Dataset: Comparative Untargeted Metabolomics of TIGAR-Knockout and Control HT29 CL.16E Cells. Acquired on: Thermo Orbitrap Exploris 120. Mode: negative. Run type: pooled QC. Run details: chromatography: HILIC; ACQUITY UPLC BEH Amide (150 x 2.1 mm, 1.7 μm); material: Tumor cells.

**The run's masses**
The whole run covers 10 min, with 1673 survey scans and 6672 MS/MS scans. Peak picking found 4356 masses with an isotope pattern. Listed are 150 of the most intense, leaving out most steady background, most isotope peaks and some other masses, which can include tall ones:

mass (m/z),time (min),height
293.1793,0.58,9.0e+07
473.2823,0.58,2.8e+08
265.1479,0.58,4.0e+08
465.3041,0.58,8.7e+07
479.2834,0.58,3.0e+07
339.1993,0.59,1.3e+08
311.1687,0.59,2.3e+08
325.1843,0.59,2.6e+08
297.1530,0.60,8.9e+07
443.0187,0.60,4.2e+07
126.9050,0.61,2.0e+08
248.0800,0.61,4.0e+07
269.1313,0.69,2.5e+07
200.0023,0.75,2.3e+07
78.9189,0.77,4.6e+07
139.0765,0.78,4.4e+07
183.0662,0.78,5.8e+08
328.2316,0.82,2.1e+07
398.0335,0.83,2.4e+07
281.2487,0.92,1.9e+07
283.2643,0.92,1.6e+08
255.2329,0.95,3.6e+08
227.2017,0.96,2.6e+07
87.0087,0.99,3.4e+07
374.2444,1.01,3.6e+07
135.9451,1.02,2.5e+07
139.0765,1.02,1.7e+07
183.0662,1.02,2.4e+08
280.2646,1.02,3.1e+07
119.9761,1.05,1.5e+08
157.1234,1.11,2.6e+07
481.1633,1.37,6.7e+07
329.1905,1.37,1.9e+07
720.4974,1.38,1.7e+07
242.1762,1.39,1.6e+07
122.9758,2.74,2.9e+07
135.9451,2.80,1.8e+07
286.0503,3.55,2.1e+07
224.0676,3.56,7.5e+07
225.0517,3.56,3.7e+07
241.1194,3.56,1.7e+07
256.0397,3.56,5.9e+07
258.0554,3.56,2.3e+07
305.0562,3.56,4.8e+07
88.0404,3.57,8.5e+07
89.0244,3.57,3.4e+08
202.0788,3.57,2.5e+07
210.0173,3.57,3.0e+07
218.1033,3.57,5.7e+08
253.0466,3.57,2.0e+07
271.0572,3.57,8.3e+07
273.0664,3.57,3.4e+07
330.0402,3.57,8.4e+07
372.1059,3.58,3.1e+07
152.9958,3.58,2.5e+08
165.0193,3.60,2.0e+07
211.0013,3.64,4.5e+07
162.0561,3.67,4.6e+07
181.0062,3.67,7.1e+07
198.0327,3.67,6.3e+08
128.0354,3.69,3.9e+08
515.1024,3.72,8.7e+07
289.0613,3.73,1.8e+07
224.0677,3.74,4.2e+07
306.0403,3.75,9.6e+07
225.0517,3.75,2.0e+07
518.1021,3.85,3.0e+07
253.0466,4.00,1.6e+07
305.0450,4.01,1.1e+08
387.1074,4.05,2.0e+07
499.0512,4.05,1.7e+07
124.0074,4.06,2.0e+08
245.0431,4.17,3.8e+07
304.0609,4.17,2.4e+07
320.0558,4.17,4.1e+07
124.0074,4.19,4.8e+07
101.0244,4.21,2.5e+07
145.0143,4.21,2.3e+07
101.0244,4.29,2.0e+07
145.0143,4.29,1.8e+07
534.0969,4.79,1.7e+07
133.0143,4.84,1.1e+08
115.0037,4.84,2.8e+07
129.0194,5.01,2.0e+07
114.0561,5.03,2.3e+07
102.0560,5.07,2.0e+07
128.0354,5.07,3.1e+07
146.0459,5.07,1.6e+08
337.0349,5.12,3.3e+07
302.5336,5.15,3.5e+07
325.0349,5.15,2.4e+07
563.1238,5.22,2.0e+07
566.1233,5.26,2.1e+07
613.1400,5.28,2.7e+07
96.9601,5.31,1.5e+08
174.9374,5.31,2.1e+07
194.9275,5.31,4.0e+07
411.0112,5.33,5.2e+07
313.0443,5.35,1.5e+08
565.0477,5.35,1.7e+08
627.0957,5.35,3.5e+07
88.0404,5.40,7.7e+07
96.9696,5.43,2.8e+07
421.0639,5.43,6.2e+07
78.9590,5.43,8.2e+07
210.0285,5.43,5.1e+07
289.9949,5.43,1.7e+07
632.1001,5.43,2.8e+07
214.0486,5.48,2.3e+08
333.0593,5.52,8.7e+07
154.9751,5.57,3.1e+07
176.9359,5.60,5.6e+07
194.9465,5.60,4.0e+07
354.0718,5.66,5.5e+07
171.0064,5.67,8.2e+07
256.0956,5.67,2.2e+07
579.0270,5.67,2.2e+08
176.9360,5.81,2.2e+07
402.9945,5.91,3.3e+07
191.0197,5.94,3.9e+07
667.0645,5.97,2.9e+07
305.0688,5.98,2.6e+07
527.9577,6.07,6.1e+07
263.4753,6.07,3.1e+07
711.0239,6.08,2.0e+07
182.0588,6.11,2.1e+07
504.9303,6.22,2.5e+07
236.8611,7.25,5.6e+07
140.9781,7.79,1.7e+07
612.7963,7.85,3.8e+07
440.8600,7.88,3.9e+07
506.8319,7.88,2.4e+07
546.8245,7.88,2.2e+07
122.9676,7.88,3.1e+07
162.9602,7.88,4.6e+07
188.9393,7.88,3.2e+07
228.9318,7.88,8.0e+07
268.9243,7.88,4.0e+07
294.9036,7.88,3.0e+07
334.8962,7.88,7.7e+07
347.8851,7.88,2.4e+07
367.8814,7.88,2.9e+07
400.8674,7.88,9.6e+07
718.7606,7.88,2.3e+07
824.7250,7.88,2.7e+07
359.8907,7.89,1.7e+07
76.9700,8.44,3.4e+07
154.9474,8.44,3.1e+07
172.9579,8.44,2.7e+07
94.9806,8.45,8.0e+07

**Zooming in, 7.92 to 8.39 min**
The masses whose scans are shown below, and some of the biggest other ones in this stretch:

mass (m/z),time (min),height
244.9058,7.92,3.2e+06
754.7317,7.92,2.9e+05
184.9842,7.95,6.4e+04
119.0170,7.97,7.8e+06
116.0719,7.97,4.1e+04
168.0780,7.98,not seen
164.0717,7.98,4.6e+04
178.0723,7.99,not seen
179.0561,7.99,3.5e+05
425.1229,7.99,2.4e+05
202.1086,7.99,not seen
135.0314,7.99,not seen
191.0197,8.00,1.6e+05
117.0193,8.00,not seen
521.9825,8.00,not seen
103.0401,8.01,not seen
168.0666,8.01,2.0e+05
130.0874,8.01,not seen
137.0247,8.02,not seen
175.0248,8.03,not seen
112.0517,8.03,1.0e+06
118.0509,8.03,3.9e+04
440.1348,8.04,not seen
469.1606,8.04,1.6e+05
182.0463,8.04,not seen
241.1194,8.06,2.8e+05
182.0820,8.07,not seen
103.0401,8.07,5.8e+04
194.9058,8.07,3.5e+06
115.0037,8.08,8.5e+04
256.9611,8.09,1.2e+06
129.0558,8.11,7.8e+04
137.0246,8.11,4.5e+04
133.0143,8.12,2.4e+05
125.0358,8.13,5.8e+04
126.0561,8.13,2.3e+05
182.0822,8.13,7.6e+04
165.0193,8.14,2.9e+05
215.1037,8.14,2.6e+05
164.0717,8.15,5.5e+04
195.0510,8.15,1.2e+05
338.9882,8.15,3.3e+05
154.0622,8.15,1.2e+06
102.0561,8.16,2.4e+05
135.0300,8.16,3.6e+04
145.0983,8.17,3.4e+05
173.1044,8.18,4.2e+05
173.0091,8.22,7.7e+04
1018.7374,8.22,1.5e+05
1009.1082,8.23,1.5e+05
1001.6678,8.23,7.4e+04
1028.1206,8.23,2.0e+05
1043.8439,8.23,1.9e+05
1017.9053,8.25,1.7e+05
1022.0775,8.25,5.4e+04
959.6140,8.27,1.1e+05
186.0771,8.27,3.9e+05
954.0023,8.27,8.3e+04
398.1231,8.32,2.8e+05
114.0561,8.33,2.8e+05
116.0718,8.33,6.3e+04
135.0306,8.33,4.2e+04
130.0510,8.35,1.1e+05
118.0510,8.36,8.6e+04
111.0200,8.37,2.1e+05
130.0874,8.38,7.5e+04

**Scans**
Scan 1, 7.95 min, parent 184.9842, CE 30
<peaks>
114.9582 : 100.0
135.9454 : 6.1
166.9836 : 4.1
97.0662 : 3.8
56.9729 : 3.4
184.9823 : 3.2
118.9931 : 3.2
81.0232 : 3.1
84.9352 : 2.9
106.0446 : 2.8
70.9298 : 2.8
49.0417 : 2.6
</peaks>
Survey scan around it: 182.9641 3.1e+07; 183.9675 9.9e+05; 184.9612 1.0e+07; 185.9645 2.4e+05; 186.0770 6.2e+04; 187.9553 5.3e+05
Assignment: Reads as inorganic or metal-containing ion. The spectrum may be mixed.

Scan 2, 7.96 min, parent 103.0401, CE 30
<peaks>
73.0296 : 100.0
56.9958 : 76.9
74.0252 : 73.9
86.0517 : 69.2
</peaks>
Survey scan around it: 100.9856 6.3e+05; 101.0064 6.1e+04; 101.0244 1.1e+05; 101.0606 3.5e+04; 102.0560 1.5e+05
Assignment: The ion is C4H7O3-.

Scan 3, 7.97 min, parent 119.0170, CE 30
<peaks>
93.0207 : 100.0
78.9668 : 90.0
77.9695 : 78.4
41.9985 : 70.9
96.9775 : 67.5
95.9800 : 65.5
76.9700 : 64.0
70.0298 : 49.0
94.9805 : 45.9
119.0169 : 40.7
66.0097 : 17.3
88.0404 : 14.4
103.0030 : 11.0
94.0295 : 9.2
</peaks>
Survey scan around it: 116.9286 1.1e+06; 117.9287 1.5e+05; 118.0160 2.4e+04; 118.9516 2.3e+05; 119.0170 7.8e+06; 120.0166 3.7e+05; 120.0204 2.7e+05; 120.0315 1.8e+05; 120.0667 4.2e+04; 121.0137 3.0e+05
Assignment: Precursor loses C3H6 to 76.9700. No formula scored well. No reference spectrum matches.

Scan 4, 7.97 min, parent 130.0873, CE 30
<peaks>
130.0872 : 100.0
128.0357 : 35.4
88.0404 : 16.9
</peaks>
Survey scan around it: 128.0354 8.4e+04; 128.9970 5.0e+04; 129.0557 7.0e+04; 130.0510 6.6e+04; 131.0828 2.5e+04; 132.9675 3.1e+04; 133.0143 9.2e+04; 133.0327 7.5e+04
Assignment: The ion is C6H12NO2-.

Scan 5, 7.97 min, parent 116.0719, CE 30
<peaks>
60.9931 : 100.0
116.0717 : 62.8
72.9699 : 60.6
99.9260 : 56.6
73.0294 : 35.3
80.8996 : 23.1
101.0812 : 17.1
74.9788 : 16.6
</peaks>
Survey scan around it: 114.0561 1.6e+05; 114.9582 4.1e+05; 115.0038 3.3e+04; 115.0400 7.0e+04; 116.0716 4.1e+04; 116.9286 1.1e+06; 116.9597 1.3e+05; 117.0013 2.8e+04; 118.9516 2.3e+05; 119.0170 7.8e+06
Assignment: Ion formula probably C5H10NO2-. Much of the strong signal is not assigned to this ion.

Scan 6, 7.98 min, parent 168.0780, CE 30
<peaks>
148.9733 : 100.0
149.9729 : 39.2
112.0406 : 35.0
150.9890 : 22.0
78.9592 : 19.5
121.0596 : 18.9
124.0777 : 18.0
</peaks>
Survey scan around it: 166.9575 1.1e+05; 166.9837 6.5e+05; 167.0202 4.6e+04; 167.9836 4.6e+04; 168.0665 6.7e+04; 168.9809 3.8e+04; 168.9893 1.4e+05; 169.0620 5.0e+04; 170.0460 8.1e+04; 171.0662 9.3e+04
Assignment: Ion formula probably C7H10N3O2-. This spectrum alone may not be enough to confirm it.

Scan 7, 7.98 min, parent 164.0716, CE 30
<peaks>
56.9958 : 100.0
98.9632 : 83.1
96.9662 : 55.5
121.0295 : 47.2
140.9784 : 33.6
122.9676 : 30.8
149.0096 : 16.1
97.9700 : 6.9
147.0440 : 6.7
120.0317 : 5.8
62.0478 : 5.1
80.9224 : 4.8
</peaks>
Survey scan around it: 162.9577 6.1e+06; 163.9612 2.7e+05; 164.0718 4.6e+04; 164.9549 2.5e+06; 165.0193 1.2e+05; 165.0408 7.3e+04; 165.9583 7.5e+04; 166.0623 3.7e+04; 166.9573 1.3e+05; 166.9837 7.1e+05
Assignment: Ion formula probably C9H10NO2-. The spectrum may be mixed.

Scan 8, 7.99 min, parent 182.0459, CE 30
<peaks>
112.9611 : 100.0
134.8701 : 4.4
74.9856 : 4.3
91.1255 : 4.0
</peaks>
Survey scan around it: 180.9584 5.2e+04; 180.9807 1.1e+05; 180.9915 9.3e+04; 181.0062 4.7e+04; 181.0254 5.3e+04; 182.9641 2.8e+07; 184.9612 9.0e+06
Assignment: Ion formula probably C8H8NO4-. Much of the strong signal is not assigned to this ion.

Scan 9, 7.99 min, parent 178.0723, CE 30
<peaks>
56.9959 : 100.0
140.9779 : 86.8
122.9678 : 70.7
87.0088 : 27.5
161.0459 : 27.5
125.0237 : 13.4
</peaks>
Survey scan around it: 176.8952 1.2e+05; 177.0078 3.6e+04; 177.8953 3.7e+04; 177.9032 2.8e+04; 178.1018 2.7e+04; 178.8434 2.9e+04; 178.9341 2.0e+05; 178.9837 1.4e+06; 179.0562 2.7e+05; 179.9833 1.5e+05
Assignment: Ion C6H12NO5-, likely [M-H]- of C6H13NO5; structure open. Much of the strong signal is not assigned to this ion.

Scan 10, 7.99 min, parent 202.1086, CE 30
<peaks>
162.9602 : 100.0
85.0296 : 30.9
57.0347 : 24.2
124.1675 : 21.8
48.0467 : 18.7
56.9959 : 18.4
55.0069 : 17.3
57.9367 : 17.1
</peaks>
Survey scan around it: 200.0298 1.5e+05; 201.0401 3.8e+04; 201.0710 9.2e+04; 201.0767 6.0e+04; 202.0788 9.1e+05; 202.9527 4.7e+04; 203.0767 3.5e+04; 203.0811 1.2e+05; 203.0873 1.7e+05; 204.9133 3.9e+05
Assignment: Ion formula probably C9H16NO4-.

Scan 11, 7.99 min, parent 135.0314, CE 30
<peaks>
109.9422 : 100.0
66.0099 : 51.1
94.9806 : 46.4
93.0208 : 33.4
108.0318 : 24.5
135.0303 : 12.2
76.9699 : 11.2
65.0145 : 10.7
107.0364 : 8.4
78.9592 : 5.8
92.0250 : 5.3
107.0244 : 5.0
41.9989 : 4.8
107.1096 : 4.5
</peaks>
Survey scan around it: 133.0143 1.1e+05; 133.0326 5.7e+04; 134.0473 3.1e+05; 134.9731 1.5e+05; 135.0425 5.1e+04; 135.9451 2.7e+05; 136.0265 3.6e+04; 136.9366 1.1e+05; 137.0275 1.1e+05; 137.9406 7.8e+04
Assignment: Ion formula probably C5H3N4O-.

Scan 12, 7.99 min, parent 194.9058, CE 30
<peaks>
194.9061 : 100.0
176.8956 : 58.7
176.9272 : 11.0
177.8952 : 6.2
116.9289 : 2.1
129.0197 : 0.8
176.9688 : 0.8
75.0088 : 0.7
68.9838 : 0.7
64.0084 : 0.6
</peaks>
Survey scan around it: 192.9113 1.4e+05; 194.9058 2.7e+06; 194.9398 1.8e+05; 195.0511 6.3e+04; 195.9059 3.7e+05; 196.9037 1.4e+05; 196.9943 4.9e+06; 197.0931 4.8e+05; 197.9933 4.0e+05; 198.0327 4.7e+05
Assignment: Reads as inorganic or metal-containing ion.

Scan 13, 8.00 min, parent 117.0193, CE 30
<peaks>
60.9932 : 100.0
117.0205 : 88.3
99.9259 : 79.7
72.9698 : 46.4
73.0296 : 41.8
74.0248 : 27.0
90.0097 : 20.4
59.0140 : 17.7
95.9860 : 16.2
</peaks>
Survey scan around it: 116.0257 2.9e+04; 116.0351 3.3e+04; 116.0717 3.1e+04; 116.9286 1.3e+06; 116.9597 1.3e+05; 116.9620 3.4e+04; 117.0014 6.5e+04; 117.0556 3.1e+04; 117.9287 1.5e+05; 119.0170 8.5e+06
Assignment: Ion formula probably C4H5O4-.

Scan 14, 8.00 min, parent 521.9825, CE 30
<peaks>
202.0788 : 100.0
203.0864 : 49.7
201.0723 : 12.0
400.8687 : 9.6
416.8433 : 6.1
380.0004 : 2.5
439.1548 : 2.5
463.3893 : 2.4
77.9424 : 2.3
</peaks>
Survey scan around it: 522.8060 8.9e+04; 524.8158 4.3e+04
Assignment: The ion is C10H15N5O14P3-.

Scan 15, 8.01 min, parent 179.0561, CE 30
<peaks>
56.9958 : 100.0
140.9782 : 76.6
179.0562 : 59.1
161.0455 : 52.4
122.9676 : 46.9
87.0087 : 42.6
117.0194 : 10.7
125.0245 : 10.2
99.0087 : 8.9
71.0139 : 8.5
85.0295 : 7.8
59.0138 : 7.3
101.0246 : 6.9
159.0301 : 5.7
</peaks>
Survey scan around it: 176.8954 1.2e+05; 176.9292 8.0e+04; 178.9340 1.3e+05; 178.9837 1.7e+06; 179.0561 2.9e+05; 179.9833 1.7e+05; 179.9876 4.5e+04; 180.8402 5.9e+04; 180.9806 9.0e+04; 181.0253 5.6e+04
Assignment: Ion formula probably C6H11O6-. The spectrum may be mixed.

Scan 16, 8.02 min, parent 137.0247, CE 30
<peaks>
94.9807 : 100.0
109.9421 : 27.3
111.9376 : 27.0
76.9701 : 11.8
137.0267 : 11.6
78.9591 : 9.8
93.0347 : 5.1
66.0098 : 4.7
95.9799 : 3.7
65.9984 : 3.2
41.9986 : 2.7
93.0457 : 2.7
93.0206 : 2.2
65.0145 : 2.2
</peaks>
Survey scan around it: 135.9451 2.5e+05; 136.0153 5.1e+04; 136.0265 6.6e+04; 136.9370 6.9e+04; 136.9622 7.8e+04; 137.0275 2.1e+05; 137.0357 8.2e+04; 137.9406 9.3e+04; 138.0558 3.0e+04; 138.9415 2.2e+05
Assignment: Ion formula probably C7H5O3-. This scan alone may not settle the call. Much of the strong signal is not assigned to this ion. The spectrum may be mixed.

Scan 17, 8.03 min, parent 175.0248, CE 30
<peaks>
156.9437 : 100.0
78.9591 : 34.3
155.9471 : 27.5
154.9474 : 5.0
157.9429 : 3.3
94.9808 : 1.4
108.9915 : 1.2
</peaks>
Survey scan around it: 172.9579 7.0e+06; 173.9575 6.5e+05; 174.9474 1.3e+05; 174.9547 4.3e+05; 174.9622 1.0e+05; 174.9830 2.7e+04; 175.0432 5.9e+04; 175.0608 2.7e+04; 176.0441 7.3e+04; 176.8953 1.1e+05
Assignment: Reads as inorganic or metal-containing ion.

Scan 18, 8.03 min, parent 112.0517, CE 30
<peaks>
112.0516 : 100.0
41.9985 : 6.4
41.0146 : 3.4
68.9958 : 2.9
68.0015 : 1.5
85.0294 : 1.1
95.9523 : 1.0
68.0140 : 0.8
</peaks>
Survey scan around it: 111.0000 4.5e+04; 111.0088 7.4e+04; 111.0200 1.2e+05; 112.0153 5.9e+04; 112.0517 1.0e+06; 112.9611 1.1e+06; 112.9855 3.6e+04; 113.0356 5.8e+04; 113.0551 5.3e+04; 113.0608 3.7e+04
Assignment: Ion C4H6N3O-, likely [M-H]- of C4H7N3O; structure open.
Candidates for C4H7N3O [M-H]-, with the chance of each:
  Creatinine, CN1CC(=O)NC1=N, p=0.11
  none of these, p=0.89
Peak formulas, by exact mass:
  41.9985 CNO- loss of C3H6N2
  68.0015 C2N2O-•
  68.0140 C3H2NO- loss of CH4N2
  112.0516 C4H6N3O- precursor

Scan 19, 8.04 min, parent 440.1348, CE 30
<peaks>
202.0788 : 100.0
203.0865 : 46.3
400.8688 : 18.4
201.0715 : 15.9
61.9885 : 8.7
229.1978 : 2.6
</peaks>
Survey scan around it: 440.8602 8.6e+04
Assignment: Candidate ion formulas, none certain: C23H22NO8- 0.76. The first would be C23H23NO8 as [M-H]-. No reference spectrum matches.

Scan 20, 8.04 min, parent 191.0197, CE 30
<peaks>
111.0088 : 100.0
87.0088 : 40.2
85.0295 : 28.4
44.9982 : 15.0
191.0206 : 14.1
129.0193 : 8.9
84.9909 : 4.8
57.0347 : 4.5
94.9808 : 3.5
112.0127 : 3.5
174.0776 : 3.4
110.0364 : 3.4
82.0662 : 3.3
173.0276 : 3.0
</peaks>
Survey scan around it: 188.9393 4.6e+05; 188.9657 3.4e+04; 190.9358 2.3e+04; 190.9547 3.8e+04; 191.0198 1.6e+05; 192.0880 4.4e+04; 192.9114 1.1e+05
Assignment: Level 2: Citric acid | C6H8O7 | [M-H]- | O=C(O)CC(O)(CC(=O)O)C(=O)O.
Peak formulas, by exact mass:
  57.0347 C3H5O-
  85.0295 C4H5O2-
  87.0088 C3H3O3-
  111.0088 C5H3O3- loss of CH4O4
  129.0193 C5H5O4- loss of CH2O3
  191.0206 C6H7O7- precursor

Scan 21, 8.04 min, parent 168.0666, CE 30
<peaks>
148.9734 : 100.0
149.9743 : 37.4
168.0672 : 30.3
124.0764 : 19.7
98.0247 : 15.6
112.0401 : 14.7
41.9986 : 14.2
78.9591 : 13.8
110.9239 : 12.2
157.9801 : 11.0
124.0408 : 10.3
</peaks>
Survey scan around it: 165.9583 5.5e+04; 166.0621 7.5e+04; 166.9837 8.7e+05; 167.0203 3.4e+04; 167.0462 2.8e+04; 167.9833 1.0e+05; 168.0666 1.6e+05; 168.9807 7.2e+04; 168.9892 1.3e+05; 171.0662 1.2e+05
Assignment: Ion formula probably C8H10NO3-. This spectrum alone may not be enough to confirm it.

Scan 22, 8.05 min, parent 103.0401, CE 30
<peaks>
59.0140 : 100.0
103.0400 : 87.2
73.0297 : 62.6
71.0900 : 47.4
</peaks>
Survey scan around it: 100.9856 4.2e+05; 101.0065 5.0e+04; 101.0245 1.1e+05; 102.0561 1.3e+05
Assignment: The ion is C4H7O3-.
Peak formulas, by exact mass:
  59.0140 C2H3O2- loss of C2H4O
  73.0297 C3H5O2- loss of CH2O
  103.0400 C4H7O3- precursor

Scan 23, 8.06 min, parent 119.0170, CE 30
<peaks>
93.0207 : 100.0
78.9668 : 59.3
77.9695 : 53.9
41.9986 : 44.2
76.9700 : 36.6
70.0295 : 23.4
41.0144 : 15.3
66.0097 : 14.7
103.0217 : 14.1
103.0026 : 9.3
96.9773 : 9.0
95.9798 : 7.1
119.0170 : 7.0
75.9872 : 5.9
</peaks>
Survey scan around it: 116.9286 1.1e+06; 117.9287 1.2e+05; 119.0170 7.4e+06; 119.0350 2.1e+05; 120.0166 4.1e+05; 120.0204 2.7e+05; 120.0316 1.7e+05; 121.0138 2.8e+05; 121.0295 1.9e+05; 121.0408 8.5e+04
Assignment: Precursor loses C3H6 to 76.9700. No formula scored well. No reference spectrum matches.

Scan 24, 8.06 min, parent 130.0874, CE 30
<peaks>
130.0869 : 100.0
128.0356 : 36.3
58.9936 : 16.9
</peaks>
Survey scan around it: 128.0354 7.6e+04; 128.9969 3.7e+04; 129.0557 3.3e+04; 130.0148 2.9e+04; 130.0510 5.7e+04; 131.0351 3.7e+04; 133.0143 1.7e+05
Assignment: The ion is C6H12NO2-. This scan alone may not settle the call.

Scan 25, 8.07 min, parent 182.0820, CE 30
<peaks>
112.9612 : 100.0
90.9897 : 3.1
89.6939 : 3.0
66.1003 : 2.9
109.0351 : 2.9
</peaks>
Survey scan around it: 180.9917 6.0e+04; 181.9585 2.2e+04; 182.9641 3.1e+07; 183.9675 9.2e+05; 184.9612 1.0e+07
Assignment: Ion formula probably C9H12NO3-. Another ion of the same compound would help confirm this. Much of the strong signal is not assigned to this ion.

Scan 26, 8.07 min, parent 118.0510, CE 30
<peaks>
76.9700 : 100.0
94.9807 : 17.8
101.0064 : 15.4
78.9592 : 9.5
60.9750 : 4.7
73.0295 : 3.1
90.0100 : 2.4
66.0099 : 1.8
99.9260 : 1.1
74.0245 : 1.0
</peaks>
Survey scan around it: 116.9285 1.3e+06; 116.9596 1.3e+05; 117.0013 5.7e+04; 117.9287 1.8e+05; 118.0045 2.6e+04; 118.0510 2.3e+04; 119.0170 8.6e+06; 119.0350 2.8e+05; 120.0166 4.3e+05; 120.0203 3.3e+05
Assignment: Ion formula probably C4H8NO3-. Much of the strong signal is not assigned to this ion. The spectrum may be mixed.

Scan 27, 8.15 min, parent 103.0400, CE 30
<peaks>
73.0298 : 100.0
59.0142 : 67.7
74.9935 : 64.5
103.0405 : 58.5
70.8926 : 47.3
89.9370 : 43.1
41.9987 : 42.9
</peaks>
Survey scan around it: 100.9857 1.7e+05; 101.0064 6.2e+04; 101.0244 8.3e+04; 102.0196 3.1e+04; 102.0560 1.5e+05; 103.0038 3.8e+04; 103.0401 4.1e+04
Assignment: The ion is C4H7O3-.

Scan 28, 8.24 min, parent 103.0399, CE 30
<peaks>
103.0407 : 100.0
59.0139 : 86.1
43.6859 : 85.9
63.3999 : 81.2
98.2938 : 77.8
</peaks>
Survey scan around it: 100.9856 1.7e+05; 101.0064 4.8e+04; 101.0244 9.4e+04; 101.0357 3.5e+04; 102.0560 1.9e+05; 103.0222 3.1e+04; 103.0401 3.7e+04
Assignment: The ion is C4H7O3-. This scan alone may not settle the call.

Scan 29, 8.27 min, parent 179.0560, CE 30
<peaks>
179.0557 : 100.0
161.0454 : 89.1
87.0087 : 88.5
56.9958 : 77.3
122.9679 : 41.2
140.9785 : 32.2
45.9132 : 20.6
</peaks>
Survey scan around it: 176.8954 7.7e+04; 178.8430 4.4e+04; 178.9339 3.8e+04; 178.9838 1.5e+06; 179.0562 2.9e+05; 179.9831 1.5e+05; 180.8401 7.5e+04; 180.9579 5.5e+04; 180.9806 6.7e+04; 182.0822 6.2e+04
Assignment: [M-H]- of C6H12O6; probably myo-Inositol, OC1C(O)C(O)C(O)C(O)C1O or a near isomer. The spectrum may be mixed.
Peak formulas, by exact mass:
  87.0087 C3H3O3- loss of C3H8O3
  161.0454 C6H9O5- loss of H2O
  179.0557 C6H11O6- precursor

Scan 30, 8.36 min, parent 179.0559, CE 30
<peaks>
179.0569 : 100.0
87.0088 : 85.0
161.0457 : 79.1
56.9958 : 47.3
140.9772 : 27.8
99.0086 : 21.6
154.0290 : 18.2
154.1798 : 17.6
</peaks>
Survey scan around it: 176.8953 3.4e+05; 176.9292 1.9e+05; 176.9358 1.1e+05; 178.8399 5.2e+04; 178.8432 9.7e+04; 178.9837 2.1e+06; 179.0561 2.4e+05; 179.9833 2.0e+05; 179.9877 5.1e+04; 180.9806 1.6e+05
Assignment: The ion is C6H11O6-.
Peak formulas, by exact mass:
  87.0088 C3H3O3- loss of C3H8O3
  99.0086 C4H3O3-
  161.0457 C6H9O5- loss of H2O
  179.0569 C6H11O6- precursor

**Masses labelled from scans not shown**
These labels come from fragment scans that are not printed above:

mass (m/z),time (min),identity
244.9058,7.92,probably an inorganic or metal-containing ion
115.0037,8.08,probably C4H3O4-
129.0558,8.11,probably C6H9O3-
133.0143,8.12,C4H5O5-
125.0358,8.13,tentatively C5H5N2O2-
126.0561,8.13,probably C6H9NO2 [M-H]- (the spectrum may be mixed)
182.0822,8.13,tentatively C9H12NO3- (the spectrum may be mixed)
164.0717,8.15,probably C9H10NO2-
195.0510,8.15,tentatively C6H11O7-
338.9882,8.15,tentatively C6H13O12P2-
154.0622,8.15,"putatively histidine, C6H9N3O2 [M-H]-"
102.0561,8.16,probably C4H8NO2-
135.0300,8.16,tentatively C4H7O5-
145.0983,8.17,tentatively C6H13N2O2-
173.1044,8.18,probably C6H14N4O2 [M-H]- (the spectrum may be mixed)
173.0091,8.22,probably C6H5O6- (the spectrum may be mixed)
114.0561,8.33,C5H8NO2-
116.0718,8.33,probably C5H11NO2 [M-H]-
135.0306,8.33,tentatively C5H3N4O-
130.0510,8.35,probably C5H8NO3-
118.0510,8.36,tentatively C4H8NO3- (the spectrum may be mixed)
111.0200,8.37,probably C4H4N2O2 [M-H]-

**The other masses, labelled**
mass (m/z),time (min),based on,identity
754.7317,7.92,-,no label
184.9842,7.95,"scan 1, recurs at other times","probably an inorganic or metal-containing ion (perhaps background, or a peak's tail)"
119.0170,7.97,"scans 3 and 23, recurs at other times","no label (perhaps background, or a peak's tail)"
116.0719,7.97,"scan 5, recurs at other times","tentatively C5H10NO2- (the spectrum may be mixed) (perhaps background, or a peak's tail)"
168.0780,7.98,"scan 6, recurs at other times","tentatively C7H10N3O2- (not in the survey scan, so doubtful) (perhaps background, or a peak's tail)"
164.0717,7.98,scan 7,tentatively C9H10NO2- (the spectrum may be mixed)
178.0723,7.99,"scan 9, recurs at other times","probably C6H13NO5 [M-H]- (the spectrum may be mixed) (not in the survey scan, so doubtful) (perhaps background, or a peak's tail)"
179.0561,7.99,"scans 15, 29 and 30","likely myo-Inositol or an isomer, C6H12O6 [M-H]- (the spectrum may be mixed)"
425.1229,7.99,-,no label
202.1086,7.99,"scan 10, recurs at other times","tentatively C9H16NO4- (not in the survey scan, so doubtful) (perhaps background, or a peak's tail)"
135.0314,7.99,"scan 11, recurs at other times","tentatively C5H3N4O- (not in the survey scan, so doubtful) (perhaps background, or a peak's tail)"
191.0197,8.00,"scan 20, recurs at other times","putatively Citric acid, C6H8O7 [M-H]- (perhaps background, or a peak's tail)"
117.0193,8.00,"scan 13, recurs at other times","tentatively C4H5O4- (not in the survey scan, so doubtful) (perhaps background, or a peak's tail)"
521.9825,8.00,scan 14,"probably C10H15N5O14P3- (not in the survey scan, so doubtful)"
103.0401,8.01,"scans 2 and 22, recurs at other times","probably C4H7O3- (not in the survey scan, so doubtful) (perhaps background, or a peak's tail)"
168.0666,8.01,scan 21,tentatively C8H10NO3-
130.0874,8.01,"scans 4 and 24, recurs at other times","probably C6H12NO2- (not in the survey scan, so doubtful) (perhaps background, or a peak's tail)"
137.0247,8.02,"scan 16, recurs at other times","tentatively C7H5O3- (the spectrum may be mixed) (not in the survey scan, so doubtful) (perhaps background, or a peak's tail)"
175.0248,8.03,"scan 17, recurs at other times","probably an inorganic or metal-containing ion (not in the survey scan, so doubtful) (perhaps background, or a peak's tail)"
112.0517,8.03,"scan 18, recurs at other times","probably C4H7N3O [M-H]- (perhaps background, or a peak's tail)"
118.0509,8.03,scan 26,tentatively C4H8NO3- (the spectrum may be mixed)
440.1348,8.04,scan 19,no label
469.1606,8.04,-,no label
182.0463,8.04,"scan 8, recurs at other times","tentatively C8H8NO4- (the spectrum may be mixed) (not in the survey scan, so doubtful) (perhaps background, or a peak's tail)"
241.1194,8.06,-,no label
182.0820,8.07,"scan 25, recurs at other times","tentatively C9H12NO3- (the spectrum may be mixed) (not in the survey scan, so doubtful) (perhaps background, or a peak's tail)"
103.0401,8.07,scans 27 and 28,probably C4H7O3-
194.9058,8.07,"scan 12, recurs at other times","probably an inorganic or metal-containing ion (perhaps background, or a peak's tail)"
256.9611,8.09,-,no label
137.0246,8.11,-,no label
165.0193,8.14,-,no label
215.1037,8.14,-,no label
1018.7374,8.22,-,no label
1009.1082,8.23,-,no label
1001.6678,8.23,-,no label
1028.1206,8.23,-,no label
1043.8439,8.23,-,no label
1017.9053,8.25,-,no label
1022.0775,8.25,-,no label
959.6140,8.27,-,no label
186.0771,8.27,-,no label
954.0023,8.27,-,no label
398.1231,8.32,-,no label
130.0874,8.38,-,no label